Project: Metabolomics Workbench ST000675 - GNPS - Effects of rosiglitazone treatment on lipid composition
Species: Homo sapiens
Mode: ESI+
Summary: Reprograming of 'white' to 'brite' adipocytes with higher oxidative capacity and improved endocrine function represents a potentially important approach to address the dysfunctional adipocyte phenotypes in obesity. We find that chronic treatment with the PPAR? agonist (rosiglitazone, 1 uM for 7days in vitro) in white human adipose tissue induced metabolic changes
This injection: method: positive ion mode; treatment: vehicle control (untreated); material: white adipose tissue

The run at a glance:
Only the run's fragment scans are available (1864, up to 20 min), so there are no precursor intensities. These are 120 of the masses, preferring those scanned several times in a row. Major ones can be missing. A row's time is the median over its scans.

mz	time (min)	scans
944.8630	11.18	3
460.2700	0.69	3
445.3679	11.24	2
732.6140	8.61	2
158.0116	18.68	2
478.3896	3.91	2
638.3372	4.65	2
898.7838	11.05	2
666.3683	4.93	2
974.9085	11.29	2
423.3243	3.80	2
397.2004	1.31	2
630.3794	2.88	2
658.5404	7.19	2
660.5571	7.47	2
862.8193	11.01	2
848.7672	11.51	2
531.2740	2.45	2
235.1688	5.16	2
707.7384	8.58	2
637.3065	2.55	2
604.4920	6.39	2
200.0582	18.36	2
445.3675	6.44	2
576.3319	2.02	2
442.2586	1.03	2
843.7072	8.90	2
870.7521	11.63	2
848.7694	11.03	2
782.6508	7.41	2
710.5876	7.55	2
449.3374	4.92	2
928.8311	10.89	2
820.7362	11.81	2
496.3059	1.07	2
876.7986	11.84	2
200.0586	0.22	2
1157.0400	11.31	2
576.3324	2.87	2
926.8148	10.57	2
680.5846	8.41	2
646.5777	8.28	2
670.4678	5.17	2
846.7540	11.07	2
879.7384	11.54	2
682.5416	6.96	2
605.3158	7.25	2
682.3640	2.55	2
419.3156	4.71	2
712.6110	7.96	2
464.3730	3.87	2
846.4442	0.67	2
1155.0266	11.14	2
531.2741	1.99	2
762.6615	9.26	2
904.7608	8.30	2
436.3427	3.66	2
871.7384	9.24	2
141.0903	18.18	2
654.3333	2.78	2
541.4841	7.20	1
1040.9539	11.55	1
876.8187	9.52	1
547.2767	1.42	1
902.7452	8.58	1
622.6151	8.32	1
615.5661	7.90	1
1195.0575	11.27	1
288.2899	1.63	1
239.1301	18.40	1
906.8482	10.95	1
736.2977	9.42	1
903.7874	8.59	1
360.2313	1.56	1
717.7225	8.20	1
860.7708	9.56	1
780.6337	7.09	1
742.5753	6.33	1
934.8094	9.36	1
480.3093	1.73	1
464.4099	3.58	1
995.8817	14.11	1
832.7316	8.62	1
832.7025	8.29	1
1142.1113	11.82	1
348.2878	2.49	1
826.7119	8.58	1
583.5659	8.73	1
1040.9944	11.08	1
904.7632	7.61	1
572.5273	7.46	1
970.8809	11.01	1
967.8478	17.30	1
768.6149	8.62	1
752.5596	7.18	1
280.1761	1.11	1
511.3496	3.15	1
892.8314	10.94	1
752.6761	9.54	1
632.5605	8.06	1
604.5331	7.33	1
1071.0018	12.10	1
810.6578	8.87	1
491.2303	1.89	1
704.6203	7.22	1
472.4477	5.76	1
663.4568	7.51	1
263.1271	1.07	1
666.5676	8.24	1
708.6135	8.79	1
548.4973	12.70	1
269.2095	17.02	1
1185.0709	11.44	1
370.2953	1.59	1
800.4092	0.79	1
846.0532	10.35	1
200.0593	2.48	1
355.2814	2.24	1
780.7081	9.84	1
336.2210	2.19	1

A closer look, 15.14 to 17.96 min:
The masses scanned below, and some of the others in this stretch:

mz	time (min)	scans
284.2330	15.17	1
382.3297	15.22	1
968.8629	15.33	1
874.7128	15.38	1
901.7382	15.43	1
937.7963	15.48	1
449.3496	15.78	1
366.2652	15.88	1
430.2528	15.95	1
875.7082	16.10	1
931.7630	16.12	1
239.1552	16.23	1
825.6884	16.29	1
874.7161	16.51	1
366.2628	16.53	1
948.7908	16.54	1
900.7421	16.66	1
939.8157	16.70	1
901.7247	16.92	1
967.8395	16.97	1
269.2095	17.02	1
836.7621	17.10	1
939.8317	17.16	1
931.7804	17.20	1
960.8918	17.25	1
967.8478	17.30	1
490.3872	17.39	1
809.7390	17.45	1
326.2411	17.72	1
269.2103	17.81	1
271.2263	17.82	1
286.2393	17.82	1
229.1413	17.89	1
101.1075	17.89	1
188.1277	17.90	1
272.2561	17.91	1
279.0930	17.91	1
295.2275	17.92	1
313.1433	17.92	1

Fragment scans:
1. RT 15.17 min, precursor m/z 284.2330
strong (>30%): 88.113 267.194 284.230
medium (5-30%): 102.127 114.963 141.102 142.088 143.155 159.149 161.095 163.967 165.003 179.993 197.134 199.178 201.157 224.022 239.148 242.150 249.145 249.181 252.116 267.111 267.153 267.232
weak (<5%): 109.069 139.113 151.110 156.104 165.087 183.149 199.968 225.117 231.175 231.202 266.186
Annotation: Candidate ion formulas, none certain: C15H30N3O2+, score 0.37. Small ions: 143.155 C8H19N2+, 102.127 C6H16N+, 88.113 C5H14N+.

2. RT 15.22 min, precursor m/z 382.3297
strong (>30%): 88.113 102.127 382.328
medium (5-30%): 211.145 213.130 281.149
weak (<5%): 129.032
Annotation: Candidate ion formulas, none certain: C23H44NO3+, score 0.31. Small ions: 102.127 C6H16N+, 88.113 C5H14N+.

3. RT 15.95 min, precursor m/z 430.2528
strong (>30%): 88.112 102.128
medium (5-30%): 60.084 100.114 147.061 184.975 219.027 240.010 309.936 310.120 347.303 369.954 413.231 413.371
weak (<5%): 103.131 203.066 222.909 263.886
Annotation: Small ions: 102.128 C6H16N+, 88.112 C5H14N+.

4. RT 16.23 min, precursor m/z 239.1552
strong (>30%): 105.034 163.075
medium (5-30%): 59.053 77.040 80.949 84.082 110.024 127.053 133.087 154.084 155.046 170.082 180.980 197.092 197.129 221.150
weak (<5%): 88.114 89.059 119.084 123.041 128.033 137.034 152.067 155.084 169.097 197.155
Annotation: No confident match or formula.

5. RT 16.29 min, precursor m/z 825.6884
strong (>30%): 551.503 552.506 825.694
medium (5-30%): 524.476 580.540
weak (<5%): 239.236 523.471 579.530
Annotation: Best ion formula, uncertain: C53H93O6+.

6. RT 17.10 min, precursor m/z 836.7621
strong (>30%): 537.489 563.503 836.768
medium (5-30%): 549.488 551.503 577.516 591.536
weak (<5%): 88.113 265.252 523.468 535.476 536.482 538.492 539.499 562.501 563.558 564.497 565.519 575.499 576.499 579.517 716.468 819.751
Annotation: Ion C52H102NO6+, likely [M+NH4]+ of C52H98O6; structure open.

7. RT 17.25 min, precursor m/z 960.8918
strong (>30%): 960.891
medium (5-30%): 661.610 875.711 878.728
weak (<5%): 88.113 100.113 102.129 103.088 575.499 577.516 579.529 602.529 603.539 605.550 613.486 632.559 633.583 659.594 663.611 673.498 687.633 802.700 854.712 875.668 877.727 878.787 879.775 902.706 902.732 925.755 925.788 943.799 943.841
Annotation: Peaks explained: 661.610 C43H81O4+, 603.539 C39H71O4+, 577.516 C37H69O4+. Ion formula C61H118NO6+; adduct and structure open.

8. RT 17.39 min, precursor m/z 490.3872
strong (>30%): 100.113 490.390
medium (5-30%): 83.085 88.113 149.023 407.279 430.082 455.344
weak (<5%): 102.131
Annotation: Small ions: 100.113 C6H14N+, 88.113 C5H14N+, 83.085 C6H11+.

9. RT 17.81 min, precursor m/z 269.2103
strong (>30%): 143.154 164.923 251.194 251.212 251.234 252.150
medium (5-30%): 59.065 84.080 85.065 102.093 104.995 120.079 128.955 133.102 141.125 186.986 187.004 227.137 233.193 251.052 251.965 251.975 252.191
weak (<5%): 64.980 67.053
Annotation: Unknown.

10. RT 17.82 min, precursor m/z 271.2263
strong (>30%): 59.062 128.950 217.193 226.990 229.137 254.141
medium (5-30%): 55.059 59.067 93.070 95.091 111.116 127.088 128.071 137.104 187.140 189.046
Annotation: Losses from the precursor: 3 H2O to 217.193. Small ions: 111.116 C8H15+.

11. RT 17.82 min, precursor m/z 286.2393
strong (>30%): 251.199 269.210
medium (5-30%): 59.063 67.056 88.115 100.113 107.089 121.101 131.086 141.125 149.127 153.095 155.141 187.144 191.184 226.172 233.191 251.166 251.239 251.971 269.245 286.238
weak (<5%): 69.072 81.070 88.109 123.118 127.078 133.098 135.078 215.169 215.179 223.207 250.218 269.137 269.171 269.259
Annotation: Best ion formula, uncertain: C16H32NO3+.

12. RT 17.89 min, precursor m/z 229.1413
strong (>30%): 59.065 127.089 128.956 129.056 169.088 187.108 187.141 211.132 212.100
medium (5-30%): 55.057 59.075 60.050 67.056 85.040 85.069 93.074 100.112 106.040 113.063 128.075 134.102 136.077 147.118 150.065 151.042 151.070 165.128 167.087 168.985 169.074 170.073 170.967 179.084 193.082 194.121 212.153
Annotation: Losses from the precursor: H2O to 211.132. Small ions: 100.112 C6H14N+.

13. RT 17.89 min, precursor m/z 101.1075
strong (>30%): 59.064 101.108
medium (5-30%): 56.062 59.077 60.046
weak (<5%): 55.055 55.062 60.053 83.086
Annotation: Best ion formula, uncertain: C5H13N2+. Possibly formed in the source.

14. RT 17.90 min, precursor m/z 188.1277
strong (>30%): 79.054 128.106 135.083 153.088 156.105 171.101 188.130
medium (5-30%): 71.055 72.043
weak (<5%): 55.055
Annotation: Ion formula C9H18NO3+; adduct and structure open. This scan alone may not settle the call.

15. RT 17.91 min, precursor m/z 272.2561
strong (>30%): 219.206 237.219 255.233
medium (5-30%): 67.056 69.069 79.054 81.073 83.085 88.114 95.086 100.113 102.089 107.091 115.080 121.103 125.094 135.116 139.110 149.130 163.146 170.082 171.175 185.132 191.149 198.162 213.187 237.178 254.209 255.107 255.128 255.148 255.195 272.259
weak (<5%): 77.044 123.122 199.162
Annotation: Best ion formula, uncertain: C16H34NO2+. This spectrum alone may not be enough to confirm it.

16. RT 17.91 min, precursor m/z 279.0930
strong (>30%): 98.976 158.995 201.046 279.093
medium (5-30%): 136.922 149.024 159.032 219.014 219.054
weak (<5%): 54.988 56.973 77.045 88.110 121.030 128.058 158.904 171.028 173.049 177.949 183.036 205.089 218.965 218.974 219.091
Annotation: Triphenylphosphine oxide, O=P(c1ccccc1)(c1ccccc1)c1ccccc1 or a close isomer (C18H15OP, [M+H]+).

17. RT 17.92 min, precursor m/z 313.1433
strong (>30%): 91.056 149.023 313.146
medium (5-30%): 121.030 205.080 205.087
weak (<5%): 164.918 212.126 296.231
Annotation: Likely Benzyl butyl phthalate, CCCCOC(=O)c1ccccc1C(=O)OCc1ccccc1 or a close isomer (C19H20O4, [M+H]+). This scan alone may not settle the call.

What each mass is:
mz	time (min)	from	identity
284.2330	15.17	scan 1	unknown
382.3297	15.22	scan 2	unknown
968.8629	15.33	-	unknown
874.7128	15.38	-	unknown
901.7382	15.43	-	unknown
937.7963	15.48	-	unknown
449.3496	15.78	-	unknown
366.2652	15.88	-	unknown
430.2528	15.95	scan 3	unknown
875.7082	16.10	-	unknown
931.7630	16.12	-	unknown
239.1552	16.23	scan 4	unknown
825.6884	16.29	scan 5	tentatively C53H93O6+
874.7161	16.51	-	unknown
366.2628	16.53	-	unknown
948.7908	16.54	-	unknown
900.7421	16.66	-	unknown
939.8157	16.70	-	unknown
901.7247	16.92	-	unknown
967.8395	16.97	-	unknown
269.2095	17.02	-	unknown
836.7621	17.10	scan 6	probably C52H98O6 [M+NH4]+
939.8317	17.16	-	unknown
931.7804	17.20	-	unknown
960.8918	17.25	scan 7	probably C61H118NO6+
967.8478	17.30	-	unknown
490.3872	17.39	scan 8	unknown
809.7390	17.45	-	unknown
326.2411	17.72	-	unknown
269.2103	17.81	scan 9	unknown
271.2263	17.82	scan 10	unknown
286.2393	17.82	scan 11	tentatively C16H32NO3+
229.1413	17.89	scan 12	unknown
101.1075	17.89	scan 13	tentatively C5H13N2+
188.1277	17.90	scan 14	probably C9H18NO3+
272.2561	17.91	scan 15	tentatively C16H34NO2+
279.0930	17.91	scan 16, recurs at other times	likely Triphenylphosphine oxide or an isomer, C18H15OP [M+H]+, usually a lab contaminant (perhaps background, or a peak's tail)
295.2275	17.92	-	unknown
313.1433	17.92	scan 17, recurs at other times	likely Benzyl butyl phthalate or an isomer, C19H20O4 [M+H]+, usually a lab contaminant (perhaps background, or a peak's tail)